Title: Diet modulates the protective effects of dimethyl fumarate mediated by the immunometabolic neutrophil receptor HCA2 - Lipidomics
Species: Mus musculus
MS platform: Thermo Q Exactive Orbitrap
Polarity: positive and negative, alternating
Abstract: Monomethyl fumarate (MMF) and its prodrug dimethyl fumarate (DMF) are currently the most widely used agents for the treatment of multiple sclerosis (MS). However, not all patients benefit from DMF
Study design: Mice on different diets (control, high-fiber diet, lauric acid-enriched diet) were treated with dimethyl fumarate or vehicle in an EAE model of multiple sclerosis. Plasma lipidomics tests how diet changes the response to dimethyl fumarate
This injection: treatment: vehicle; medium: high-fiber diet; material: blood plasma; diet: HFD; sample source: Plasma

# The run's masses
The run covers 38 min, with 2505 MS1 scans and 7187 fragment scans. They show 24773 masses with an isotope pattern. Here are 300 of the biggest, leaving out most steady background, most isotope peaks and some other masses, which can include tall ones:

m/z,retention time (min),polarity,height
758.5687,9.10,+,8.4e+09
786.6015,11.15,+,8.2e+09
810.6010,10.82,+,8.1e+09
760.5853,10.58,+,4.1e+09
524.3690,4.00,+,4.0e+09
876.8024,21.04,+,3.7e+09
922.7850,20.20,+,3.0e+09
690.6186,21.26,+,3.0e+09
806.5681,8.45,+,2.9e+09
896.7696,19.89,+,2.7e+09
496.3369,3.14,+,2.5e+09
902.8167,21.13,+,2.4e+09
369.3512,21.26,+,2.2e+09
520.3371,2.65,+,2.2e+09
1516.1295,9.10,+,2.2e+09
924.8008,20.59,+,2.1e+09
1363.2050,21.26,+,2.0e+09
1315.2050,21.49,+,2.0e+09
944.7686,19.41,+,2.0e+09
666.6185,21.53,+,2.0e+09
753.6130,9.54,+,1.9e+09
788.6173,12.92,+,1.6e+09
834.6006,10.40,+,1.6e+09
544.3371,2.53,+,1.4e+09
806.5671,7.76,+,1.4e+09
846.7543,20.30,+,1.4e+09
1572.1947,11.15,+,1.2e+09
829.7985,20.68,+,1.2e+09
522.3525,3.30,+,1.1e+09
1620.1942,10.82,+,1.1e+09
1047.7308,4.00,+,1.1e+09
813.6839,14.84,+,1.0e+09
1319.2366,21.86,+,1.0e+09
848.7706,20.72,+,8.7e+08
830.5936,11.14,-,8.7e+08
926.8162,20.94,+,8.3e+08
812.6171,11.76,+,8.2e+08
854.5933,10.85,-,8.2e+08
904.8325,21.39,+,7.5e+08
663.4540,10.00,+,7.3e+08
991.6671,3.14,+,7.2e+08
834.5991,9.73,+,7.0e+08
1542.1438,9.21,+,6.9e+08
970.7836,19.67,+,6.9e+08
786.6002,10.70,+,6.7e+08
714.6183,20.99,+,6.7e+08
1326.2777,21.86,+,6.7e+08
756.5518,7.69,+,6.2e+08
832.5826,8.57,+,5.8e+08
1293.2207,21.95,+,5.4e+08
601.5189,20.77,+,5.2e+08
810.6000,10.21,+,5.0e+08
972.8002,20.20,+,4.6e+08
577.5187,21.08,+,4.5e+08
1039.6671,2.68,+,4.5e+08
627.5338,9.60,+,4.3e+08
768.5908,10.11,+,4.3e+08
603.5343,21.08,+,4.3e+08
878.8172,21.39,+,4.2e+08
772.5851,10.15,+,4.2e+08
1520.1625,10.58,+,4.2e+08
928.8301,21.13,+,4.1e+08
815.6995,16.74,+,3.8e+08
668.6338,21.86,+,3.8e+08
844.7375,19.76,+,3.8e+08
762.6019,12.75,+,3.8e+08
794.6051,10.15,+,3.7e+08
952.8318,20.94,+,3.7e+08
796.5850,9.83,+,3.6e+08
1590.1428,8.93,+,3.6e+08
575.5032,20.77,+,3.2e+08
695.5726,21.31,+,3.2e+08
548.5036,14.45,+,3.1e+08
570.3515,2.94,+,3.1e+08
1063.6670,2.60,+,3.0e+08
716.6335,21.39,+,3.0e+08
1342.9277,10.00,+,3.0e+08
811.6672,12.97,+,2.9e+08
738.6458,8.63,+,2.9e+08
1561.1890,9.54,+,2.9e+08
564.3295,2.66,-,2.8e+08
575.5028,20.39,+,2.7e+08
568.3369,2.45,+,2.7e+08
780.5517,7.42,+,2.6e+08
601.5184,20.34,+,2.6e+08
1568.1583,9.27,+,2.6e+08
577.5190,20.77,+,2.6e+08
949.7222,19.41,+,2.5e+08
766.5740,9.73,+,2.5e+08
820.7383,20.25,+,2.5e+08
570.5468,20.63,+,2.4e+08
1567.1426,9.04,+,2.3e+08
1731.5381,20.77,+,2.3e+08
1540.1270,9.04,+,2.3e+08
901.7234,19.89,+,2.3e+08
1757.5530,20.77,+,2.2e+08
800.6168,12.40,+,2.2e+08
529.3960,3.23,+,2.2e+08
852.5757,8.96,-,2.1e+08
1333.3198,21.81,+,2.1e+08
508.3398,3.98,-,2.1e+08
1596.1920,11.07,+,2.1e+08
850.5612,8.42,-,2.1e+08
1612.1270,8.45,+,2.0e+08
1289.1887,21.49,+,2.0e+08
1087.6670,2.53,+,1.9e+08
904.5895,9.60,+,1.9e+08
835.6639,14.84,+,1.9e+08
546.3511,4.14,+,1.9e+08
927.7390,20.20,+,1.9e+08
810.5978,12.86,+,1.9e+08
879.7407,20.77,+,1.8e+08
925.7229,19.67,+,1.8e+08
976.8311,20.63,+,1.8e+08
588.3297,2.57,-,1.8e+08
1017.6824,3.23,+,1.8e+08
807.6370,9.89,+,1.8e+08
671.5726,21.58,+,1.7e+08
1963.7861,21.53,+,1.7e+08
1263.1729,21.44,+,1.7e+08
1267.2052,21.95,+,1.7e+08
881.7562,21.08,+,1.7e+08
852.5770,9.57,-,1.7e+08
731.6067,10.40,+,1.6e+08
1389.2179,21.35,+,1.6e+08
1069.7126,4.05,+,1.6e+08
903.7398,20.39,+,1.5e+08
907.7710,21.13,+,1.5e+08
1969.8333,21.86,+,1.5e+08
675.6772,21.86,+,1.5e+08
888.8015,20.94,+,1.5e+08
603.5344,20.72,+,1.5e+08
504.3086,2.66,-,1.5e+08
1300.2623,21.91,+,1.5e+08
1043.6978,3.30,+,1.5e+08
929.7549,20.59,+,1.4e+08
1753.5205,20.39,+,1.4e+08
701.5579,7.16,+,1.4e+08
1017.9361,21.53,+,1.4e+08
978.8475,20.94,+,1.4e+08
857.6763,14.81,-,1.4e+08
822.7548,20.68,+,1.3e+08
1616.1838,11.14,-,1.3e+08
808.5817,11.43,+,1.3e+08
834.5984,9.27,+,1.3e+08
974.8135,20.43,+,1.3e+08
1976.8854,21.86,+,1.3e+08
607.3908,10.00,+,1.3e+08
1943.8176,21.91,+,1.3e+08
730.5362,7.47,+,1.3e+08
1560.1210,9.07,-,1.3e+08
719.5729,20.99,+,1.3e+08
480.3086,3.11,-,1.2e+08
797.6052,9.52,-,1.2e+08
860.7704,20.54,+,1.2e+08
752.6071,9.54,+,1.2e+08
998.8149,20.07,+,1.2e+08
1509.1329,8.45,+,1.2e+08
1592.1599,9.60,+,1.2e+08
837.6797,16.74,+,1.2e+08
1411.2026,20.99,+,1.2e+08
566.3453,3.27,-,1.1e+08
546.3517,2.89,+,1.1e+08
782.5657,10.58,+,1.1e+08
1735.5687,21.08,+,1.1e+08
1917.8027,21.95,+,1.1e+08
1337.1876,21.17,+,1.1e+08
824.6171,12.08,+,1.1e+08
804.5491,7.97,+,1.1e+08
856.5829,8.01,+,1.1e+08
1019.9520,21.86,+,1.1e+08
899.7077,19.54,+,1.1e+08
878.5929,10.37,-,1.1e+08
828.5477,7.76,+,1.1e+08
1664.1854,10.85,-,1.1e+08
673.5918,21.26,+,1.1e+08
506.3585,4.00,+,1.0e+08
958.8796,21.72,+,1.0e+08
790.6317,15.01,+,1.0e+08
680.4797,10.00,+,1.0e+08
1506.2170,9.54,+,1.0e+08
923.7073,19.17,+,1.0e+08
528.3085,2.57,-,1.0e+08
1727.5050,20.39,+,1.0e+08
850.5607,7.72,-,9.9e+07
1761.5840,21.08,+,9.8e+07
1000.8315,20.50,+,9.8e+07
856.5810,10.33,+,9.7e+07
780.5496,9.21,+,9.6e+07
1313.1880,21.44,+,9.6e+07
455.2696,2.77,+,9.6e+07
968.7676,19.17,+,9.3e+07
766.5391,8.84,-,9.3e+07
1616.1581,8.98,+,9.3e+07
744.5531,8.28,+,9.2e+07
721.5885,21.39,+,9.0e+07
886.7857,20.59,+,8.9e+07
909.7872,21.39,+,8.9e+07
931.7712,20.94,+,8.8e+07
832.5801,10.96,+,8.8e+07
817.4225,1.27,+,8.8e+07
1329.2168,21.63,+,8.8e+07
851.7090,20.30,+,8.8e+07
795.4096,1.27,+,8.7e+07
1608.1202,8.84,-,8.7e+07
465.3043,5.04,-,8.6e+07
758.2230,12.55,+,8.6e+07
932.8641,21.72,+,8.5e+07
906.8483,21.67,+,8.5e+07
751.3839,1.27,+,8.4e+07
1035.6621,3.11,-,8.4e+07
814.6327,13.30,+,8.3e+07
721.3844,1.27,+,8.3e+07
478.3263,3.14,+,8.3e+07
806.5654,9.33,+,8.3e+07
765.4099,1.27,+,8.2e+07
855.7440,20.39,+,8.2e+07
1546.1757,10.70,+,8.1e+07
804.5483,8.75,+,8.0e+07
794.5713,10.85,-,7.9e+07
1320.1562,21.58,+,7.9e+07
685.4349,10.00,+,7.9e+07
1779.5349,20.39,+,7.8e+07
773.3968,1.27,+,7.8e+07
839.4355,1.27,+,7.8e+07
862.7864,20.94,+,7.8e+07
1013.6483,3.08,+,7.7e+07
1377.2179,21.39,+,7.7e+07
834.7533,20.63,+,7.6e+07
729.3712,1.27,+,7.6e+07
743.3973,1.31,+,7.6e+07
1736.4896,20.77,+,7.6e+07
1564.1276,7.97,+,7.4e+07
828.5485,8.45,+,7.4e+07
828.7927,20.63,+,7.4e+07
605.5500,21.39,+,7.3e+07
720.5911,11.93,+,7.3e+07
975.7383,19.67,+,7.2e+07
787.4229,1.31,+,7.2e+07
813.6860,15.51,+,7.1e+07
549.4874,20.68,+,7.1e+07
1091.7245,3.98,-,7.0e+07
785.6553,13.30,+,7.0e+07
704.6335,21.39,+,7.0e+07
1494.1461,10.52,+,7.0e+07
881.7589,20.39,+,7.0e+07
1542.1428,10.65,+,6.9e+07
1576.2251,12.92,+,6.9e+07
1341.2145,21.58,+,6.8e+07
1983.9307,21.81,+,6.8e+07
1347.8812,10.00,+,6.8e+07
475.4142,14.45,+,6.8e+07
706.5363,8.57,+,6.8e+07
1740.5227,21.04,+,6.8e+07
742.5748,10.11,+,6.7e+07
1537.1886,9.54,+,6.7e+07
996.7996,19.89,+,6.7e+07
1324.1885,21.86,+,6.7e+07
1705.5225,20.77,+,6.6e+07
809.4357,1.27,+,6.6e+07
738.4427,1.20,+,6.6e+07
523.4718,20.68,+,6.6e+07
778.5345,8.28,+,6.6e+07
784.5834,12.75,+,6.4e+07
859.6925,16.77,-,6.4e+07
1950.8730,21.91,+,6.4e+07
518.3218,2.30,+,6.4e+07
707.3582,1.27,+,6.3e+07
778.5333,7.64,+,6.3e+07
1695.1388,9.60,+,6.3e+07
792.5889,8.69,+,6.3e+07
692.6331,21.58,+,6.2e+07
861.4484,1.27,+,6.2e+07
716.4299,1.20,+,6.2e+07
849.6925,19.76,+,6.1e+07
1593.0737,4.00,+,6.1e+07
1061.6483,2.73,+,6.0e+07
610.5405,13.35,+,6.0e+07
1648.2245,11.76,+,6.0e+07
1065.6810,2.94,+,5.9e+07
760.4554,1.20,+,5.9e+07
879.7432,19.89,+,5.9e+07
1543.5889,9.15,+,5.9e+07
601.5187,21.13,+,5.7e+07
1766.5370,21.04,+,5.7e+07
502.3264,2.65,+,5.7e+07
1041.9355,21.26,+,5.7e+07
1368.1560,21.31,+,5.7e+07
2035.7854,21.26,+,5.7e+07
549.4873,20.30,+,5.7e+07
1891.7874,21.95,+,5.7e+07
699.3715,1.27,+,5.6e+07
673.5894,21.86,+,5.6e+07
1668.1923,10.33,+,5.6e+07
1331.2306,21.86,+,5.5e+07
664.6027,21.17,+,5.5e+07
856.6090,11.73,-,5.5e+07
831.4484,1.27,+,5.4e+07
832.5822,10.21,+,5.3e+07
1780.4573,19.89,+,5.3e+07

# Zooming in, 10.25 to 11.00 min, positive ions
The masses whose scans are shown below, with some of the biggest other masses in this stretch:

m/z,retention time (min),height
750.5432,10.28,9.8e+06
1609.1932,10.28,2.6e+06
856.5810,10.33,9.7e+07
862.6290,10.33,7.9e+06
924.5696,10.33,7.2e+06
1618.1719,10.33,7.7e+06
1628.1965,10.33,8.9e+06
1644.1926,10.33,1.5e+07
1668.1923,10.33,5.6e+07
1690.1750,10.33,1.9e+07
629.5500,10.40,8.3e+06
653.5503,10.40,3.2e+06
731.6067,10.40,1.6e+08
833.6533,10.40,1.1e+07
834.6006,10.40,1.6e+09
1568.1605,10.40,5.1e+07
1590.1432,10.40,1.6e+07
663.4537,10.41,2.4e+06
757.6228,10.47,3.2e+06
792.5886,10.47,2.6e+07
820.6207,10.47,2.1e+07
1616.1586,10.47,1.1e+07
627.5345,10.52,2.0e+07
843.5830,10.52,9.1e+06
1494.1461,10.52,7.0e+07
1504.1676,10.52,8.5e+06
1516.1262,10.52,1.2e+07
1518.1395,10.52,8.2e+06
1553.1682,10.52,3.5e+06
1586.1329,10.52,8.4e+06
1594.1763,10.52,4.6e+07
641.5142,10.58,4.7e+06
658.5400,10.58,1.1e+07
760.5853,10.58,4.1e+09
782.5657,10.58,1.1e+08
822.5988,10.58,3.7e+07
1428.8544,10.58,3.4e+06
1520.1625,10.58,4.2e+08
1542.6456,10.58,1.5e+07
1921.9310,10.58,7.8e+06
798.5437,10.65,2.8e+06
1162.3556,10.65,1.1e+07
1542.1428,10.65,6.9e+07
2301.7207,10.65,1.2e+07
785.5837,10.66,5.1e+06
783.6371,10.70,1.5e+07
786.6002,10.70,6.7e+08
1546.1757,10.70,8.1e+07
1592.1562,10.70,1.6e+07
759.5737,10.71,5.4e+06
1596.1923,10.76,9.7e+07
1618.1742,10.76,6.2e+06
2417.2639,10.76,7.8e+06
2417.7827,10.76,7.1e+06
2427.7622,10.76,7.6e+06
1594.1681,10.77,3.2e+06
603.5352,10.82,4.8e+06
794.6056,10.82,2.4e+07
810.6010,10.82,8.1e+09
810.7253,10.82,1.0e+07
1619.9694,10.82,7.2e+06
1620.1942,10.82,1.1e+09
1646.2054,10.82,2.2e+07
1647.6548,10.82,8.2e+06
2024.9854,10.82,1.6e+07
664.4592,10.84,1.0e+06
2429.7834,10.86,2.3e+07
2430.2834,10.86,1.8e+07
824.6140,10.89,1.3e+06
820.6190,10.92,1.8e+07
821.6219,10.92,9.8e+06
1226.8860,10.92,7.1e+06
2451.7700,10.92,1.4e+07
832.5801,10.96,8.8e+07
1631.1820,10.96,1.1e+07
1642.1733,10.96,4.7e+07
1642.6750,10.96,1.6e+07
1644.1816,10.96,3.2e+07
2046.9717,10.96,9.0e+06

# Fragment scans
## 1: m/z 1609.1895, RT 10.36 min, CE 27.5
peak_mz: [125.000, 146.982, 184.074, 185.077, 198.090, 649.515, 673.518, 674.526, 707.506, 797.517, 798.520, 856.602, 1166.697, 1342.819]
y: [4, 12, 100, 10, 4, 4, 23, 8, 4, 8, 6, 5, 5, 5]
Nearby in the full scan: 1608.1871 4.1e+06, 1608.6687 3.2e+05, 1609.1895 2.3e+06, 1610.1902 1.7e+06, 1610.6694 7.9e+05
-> Ion formula probably C90H168N3O16P2+.
Annotated peaks: 184.074: C5H15NO4P+

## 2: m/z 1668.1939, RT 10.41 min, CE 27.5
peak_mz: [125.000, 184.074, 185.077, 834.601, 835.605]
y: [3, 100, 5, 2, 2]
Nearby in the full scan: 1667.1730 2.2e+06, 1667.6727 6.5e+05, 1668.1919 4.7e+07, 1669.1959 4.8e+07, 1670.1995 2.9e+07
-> Likely the lipid PC 40:6 (C48H84NO8P, [2M+H]+). Another ion of the same compound would help confirm this.
Annotated peaks: 184.074: C5H15NO4P+

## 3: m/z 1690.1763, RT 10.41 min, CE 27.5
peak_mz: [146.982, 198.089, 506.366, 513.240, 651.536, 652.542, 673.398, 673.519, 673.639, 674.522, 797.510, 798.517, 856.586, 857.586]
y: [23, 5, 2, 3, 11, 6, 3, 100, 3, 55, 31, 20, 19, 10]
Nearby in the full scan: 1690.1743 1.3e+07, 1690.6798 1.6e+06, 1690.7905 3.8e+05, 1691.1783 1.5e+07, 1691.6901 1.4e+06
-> Comes out with scan 2, and together they fit one molecule, C48H84NO8P, as [2M+H]+ there and [2M+Na]+ here. So this ion is probably C96H168N2NaO16P2+.

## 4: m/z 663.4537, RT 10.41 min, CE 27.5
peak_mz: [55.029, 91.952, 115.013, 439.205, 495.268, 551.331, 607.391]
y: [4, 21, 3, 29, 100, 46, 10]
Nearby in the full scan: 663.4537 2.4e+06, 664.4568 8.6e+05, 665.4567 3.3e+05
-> [M+H]+ of C42H63O4P; probably Tris(2,4-di-tert-butylphenyl)phosphate, CC(C)(C)c1ccc(OP(=O)(Oc2ccc(C(C)(C)C)cc2C(C)(C)C)Oc2ccc(C(C)(C)C)cc2C(C)(C)C)c(C(C)(C)C)c1 or a near isomer.
Annotated peaks: 439.205: C26H32O4P+ | 495.268: C30H40O4P+ | 551.331: C34H48O4P+ | 607.391: C38H56O4P+ (C4H8 lost)
Chance of each structure for C42H63O4P [M+H]+: 0.39 Tris(2,4-di-tert-butylphenyl)phosphate, CC(C)(C)c1ccc(OP(=O)(Oc2ccc(C(C)(C)C)cc2C(C)(C)C)Oc2ccc(C(C)(C)C)cc2C(C)(C)C)c(C(C)(C)C)c1 | 0.04 tris(3,5-ditert-butylphenyl) phosphate, CC(C)(C)c1cc(OP(=O)(Oc2cc(C(C)(C)C)cc(C(C)(C)C)c2)Oc2cc(C(C)(C)C)cc(C(C)(C)C)c2)cc(C(C)(C)C)c1 | 0.57 other

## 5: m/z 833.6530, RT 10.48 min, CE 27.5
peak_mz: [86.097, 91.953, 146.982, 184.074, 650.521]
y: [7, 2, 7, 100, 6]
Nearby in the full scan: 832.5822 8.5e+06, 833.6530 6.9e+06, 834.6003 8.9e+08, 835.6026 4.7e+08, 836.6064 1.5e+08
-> Ion formula probably C47H91N2NaO6P+.
Annotated peaks: 86.097: C5H12N+ | 146.982: C2H5NaO4P+

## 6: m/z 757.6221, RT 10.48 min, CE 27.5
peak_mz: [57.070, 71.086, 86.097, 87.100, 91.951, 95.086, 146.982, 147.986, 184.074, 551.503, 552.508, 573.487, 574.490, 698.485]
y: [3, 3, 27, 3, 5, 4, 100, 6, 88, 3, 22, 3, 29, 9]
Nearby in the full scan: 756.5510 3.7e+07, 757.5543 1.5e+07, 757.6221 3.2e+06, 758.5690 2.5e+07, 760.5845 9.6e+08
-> Ion formula C43H86N2O6P+; adduct and structure open. Class: Sphingolipids. The spectrum may be mixed.
Annotated peaks: 86.097: C5H12N+ | 95.086: C7H11+ | 184.074: C5H15NO4P+

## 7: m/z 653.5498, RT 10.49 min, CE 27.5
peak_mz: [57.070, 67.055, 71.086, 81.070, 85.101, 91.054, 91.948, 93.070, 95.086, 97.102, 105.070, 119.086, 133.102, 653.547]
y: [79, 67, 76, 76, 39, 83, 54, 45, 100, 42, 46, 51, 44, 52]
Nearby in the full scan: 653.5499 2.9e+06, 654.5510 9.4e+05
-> Tentative formulas, best first: C43H73O4+ 0.53. The first would be C43H72O4 as [M+H]+. Assuming C43H73O4+: peaks explained: 133.102 C10H13+, 119.086 C9H11+, 105.070 C8H9+, 97.102 C7H13+, 95.086 C7H11+, 93.070 C7H9+, 91.054 C7H7+, 85.101 C6H13+, 81.070 C6H9+, 71.086 C5H11+, 67.055 C5H7+, 57.070 C4H9+.

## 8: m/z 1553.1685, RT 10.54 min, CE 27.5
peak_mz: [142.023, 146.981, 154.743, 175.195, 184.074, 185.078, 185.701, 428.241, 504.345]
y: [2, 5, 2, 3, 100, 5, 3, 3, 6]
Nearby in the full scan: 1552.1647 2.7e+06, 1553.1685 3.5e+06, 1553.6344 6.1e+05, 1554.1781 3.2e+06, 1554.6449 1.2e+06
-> Tentatively CCCCCCCCCCCCCC(=O)NC(COCCC(CCCCCCC)OC(=O)CCCCCCCCCCC)COP(=O)(O)OCCNC(=O)NCCOP(=O)(O)OCC(COCCC(CCCCCCC)OC(=O)CCCCCCCCCCC)NC(=O)CCCCCCCCCCCCC or a related isomer (C83H164N4O17P2, [M+H]+). The selected precursor is its M+1 isotope peak.

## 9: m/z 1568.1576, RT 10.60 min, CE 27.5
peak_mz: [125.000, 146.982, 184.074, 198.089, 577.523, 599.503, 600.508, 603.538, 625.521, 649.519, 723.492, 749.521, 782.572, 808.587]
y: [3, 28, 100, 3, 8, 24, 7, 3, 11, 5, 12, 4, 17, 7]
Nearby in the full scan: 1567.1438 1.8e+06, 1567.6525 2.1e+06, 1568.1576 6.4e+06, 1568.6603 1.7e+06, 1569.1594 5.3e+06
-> A weak lead: PC 36:3, C44H82NO8P, [2M+H]+. Another ion of the same compound would help confirm this.
Annotated peaks: 184.074: C5H15NO4P+

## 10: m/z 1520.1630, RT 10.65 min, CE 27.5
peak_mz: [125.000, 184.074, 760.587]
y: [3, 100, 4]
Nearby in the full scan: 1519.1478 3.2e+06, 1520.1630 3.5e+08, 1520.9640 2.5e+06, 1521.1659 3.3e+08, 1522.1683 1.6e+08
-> Likely the lipid PC 34:1 (C42H82NO8P, [2M+H]+). Another ion of the same compound would help confirm this.
Annotated peaks: 184.074: C5H15NO4P+

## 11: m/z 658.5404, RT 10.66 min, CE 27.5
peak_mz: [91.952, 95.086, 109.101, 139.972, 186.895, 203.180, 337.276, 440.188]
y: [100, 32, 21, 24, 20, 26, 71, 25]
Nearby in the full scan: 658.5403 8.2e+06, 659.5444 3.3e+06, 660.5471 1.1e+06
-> Ion formula probably C41H72NO5+. Much of the strong signal is not assigned to this ion.

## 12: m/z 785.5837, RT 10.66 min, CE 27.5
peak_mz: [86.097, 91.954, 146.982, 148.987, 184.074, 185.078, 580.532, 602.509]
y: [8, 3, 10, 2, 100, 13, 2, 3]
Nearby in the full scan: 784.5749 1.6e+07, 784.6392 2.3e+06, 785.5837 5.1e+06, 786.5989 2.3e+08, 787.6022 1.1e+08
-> A weak lead: PC 36:3, C44H82NO8P, [M+H]+. The selected precursor is its M+1 isotope peak.

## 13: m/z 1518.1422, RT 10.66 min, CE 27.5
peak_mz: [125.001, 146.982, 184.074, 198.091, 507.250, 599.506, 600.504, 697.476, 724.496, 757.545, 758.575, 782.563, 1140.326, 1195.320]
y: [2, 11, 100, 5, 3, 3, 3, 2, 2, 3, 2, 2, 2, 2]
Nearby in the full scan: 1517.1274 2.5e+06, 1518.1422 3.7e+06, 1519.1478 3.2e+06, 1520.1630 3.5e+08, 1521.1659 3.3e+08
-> Likely the lipid PC 33:0 (C41H82NO8P, [2M+Na]+). Another ion of the same compound would help confirm this.
Annotated peaks: 146.982: C2H5NaO4P+

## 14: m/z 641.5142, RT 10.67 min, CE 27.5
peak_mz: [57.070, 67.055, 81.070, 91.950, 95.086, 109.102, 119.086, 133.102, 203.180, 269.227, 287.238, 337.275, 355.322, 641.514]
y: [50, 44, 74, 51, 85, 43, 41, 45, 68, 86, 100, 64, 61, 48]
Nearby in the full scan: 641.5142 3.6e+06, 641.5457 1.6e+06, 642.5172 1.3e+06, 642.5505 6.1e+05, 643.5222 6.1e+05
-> Ion formula probably C41H69O5+.
Annotated peaks: 57.070: C4H9+ | 67.055: C5H7+ | 81.070: C6H9+ | 95.086: C7H11+ | 109.102: C8H13+ | 119.086: C9H11+ | 133.102: C10H13+ | 203.180: C15H23+ | 269.227: C20H29+ | 287.238: C20H31O+ | 337.275: C21H37O3+ | 355.322: C22H43O3+ | 641.514: C41H69O5+ (precursor)

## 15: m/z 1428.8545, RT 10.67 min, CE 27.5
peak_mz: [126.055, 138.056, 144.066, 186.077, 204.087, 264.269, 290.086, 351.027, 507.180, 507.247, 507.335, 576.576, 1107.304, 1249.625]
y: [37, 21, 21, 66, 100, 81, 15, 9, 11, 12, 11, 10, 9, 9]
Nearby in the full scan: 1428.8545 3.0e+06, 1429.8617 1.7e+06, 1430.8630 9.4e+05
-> Tentatively CCCCCCCCCCCCCC=CC(O)C(COC1OC(CO)C(OC2OC(CO)C(OC3OC(CO)C(O)C(O)C3NC(C)=O)C(OC3(C(=O)O)CC(O)C(NC(=O)CO)C(C(O)C(O)CO)O3)C2O)C(O)C1O)NC(=O)CCCCCCCCCCCCCCCCCCC or a related isomer (C69H125N3O27, [M+H]+).
Annotated peaks: 126.055: C6H8NO2+ | 138.056: C7H8NO2+ | 144.066: C6H10NO3+ | 186.077: C8H12NO4+ | 204.087: C8H14NO5+ | 264.269: C18H34N+ | 290.086: C11H16NO8+
Chance of each structure for C69H125N3O27 [M+H]+: 0.41 CCCCCCCCCCCCCC=CC(O)C(COC1OC(CO)C(OC2OC(CO)C(OC3OC(CO)C(O)C(O)C3NC(C)=O)C(OC3(C(=O)O)CC(O)C(NC(=O)CO)C(C(O)C(O)CO)O3)C2O)C(O)C1O)NC(=O)CCCCCCCCCCCCCCCCCCC | 0.59 other

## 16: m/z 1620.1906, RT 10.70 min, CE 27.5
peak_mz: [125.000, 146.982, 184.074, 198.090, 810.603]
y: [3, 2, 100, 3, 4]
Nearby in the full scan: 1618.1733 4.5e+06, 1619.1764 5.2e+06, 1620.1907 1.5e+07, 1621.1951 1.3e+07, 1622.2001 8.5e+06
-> Lipid PC 38:4 (C46H84NO8P, [2M+H]+); chains and positions are not fixed. Another ion of the same compound would help confirm this.
Annotated peaks: 184.074: C5H15NO4P+

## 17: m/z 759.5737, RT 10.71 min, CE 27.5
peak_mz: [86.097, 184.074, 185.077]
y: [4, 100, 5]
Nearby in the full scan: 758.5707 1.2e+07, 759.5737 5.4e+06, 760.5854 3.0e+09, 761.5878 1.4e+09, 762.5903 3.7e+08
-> Lipid PC 34:2 (C42H80NO8P, [M+H]+); chains and positions are not fixed. The selected precursor is its M+1 isotope peak.

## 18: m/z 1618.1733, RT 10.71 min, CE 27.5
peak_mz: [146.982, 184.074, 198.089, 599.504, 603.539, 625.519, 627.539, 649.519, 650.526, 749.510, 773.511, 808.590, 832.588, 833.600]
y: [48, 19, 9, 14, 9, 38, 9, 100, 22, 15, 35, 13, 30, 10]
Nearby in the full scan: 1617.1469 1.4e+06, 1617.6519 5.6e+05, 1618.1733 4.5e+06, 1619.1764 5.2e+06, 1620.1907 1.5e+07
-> Ion formula probably C90H168N2NaO16P2+. Another ion of the same compound would help confirm this. Much of the strong signal is not assigned to this ion.

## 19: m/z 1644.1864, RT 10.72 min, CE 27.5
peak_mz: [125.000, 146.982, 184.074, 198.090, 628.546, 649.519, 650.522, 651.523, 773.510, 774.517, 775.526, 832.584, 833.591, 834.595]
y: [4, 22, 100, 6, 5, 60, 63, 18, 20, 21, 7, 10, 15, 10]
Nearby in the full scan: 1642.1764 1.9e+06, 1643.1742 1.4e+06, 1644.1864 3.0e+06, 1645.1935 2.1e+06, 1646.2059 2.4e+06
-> Ion formula C94H169N2O16P2+; adduct and structure open. Another ion of the same compound would help confirm this. Much of the strong signal is not assigned to this ion.

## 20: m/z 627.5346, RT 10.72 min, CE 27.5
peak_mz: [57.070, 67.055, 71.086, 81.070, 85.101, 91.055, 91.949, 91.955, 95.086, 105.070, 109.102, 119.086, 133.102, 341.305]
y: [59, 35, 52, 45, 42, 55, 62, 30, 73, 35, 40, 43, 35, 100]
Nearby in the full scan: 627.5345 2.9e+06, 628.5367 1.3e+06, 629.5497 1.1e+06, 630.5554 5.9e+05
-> Ion C41H71O4+, likely [M+H-H2O]+ of C41H72O5; structure open.
Annotated peaks: 57.070: C4H9+ | 67.055: C5H7+ | 71.086: C5H11+ | 81.070: C6H9+ | 85.101: C6H13+ | 91.055: C7H7+ | 95.086: C7H11+ | 105.070: C8H9+ | 109.102: C8H13+ | 119.086: C9H11+ | 133.102: C10H13+ | 341.305: C21H41O3+

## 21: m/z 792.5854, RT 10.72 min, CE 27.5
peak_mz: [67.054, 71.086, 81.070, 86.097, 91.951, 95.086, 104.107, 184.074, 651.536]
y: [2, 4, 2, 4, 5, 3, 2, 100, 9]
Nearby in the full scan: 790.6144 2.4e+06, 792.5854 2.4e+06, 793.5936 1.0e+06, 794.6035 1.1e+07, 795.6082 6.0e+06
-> Ion C46H83NO7P+, likely [M+H]+ of C46H82NO7P; structure open.
Annotated peaks: 184.074: C5H15NO4P+

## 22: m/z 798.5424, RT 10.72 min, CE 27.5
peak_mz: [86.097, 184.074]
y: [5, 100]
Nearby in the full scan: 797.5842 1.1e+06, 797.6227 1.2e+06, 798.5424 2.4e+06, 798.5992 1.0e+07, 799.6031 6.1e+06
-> Elutes with scan 10, and the two masses fit one molecule, C42H82NO8P, as [2M+H]+ there and [M+K]+ here. Likely the lipid PC 34:1 (C42H82NO8P, [M+K]+). Another ion of the same compound would help confirm this. The spectrum may be mixed.
Annotated peaks: 86.097: C5H12N+

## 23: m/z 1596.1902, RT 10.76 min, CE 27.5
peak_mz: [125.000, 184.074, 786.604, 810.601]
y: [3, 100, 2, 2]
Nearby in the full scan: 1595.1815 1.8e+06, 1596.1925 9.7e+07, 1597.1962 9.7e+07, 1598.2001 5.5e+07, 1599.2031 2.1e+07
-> Ion formula probably C90H169N2O16P2+.
Annotated peaks: 184.074: C5H15NO4P+

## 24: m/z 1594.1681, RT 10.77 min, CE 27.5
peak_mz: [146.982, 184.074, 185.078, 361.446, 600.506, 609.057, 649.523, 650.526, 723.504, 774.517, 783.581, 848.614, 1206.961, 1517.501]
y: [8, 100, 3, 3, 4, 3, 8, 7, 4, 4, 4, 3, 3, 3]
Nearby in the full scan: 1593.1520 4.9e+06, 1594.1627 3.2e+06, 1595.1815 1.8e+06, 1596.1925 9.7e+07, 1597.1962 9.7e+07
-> Likely the lipid PC 36:2 (C44H84NO8P, [2M+Na]+). Another ion of the same compound would help confirm this.
Annotated peaks: 146.982: C2H5NaO4P+

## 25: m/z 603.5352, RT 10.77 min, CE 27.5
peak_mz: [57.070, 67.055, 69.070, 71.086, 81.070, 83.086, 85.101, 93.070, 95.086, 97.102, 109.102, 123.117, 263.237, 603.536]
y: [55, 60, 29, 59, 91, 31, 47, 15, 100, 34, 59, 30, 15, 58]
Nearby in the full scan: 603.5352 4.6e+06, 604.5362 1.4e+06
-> Ion formula probably C39H71O4+.
Annotated peaks: 57.070: C4H9+ | 67.055: C5H7+ | 69.070: C5H9+ | 71.086: C5H11+ | 81.070: C6H9+ | 83.086: C6H11+ | 85.101: C6H13+ | 93.070: C7H9+ | 95.086: C7H11+ | 97.102: C7H13+ | 109.102: C8H13+ | 123.117: C9H15+ | 263.237: C18H31O+ | 603.536: C39H71O4+ (precursor)

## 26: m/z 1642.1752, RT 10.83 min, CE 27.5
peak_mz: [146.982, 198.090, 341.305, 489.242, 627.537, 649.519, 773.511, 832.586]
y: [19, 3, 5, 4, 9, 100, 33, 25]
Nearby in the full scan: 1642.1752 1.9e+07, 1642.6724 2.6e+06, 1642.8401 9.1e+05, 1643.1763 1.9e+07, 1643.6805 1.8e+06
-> Ion formula probably C92H168N2NaO16P2+. Another ion of the same compound would help confirm this. Much of the strong signal is not assigned to this ion.

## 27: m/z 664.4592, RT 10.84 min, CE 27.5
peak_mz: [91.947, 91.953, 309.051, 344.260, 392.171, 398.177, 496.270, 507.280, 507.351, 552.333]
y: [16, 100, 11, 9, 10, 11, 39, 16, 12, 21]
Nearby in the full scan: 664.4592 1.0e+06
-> Ion formula probably C42H64O4P+. The selected precursor is its M+1 isotope peak.

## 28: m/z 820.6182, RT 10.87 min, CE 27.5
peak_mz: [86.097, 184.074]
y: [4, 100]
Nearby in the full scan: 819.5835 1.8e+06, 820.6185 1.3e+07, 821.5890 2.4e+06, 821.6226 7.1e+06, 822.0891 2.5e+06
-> Ion C48H87NO7P+, likely [M+H]+ of C48H86NO7P; structure open. A better scan would help confirm this.
Annotated peaks: 184.074: C5H15NO4P+

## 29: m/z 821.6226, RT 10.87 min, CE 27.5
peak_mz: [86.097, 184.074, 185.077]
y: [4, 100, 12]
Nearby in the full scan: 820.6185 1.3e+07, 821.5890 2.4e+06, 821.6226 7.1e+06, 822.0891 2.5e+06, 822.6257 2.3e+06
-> Likely the lipid PC O-40:6 (C48H86NO7P, [M+H]+). The selected precursor is its M+1 isotope peak.

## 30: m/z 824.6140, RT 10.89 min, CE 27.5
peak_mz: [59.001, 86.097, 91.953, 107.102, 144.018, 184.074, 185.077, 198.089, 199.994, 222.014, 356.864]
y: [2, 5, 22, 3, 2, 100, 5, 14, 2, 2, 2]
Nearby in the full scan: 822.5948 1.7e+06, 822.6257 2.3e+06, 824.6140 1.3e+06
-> Ion formula probably C47H87NO8P+.
Annotated peaks: 86.097: C5H12N+ | 184.074: C5H15NO4P+ | 198.089: C6H17NO4P+

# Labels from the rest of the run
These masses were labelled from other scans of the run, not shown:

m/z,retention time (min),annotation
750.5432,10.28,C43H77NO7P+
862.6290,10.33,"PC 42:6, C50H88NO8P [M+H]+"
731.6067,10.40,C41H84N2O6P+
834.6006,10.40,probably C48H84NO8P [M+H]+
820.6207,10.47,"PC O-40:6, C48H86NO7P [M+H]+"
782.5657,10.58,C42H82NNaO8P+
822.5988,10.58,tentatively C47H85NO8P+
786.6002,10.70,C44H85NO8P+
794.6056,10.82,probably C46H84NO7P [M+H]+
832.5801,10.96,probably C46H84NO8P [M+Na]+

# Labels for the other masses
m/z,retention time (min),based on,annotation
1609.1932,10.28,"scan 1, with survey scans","probably an isotope peak of 1606.1840, and not the ion that its scan alone suggests"
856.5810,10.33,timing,probably [M+Na]+ of the molecule that gives 834.6006 (C48H84NO8P)
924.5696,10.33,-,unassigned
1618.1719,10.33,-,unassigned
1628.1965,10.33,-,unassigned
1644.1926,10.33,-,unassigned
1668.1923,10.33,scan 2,"likely PC 40:6, C48H84NO8P [2M+H]+"
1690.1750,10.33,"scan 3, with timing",probably [2M+Na]+ of the molecule that gives 1668.1923 (likely PC 40:6)
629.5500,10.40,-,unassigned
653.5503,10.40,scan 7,unassigned
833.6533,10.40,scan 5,tentatively C47H91N2NaO6P+
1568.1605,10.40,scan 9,"tentatively PC 36:3, C44H82NO8P [2M+H]+"
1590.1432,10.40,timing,probably [2M+Na]+ of the molecule that gives 1568.1605 (tentatively PC 36:3)
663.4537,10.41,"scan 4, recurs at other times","likely Tris(2,4-di-tert-butylphenyl)phosphate or an isomer, C42H63O4P [M+H]+, usually a lab contaminant (perhaps background, or a peak's tail)"
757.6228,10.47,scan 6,C43H86N2O6P+ (the spectrum may be mixed)
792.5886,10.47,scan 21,probably C46H82NO7P [M+H]+
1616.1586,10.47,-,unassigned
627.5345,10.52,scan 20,probably C41H72O5 [M+H-H2O]+
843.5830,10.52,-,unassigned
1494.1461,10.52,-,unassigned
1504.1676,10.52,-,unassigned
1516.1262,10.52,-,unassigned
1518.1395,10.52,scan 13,"likely PC 33:0, C41H82NO8P [2M+Na]+"
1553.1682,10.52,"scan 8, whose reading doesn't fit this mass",unassigned
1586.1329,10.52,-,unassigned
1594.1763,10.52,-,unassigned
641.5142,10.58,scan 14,tentatively C41H69O5+
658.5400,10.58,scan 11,tentatively C41H72NO5+ (the spectrum may be mixed)
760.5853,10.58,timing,probably [M+H]+ of the molecule that gives 798.5437 (likely PC 34:1)
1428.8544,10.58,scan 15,"tentatively CCCCCCCCCCCCCC=CC(O)C(COC1OC(CO)C(OC2OC(CO)C(OC3OC(CO)C(O)C(O)C3NC(C)=O)C(OC3(C(=O)O)CC(O)C(NC(=O)CO)C(C(O)C(O)CO)O3)C2O)C(O)C1O)NC(=O)CCCCCCCCCCCCCCCCCCC or an isomer, C69H125N3O27 [M+H]+"
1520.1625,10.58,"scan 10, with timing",probably [2M+H]+ of the molecule that gives 798.5437 (likely PC 34:1)
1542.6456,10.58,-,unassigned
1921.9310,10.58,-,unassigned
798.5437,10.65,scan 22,"likely PC 34:1, C42H82NO8P [M+K]+ (the spectrum may be mixed)"
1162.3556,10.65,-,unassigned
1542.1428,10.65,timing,probably [2M+Na]+ of the molecule that gives 782.5657 (C42H82NO8P)
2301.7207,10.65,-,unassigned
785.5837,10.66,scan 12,perhaps an isotope peak of C44H83NO8P+
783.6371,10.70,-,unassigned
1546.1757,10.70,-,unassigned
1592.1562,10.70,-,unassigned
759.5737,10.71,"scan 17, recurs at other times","perhaps an isotope peak of C42H81NO8P+ (perhaps background, or a peak's tail)"
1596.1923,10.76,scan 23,tentatively C90H169N2O16P2+
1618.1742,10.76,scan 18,tentatively C90H168N2NaO16P2+ (the spectrum may be mixed)
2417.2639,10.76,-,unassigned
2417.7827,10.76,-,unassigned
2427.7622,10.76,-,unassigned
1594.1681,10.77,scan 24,"likely PC 36:2, C44H84NO8P [2M+Na]+"
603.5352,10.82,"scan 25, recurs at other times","tentatively C39H71O4+ (perhaps background, or a peak's tail)"
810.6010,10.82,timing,probably [M+H]+ of the molecule that gives 1620.1942 (likely PC 38:4)
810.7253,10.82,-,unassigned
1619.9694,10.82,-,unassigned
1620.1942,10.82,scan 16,"likely PC 38:4, C46H84NO8P [2M+H]+"
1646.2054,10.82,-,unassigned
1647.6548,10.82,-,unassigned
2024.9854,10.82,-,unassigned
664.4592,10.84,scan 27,perhaps an isotope peak of C42H64O4P+
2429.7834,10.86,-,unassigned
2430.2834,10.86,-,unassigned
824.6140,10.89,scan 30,tentatively C47H87NO8P+
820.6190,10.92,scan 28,probably C48H86NO7P [M+H]+
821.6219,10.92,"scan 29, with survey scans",probably an isotope peak of 820.6190
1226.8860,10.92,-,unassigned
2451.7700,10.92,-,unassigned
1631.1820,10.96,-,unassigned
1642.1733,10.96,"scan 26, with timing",probably [2M+Na]+ of the molecule that gives 832.5801 (C46H84NO8P)
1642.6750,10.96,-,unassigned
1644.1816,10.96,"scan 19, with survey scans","probably an isotope peak of 1642.1733, and not the ion that its scan alone suggests"
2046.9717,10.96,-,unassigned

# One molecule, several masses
- At 10.33 min, 2 masses probably come from one molecule, likely PC 40:6 (C48H84NO8P): 1668.1923 [2M+H]+ and 1690.1750 [2M+Na]+.
- At 10.40 min, 2 masses probably come from one molecule, tentatively PC 36:3 (C44H82NO8P): 1568.1605 [2M+H]+ and 1590.1432 [2M+Na]+.
- At 10.40 min, 2 masses probably come from one molecule, C48H84NO8P: 834.6006 [M+H]+ and 856.5810 [M+Na]+.
- At 10.58 min, 2 masses probably come from one molecule, C42H82NO8P: 782.5657 [M+Na]+ and 1542.1428 [2M+Na]+.
- At 10.65 min, 3 masses probably come from one molecule, likely PC 34:1 (C42H82NO8P): 798.5437 [M+K]+, 760.5853 [M+H]+ and 1520.1625 [2M+H]+.
- At 10.82 min, 2 masses probably come from one molecule, likely PC 38:4 (C46H84NO8P): 1620.1942 [2M+H]+ and 810.6010 [M+H]+.
- At 10.96 min, 2 masses probably come from one molecule, C46H84NO8P: 832.5801 [M+Na]+ and 1642.1733 [2M+Na]+.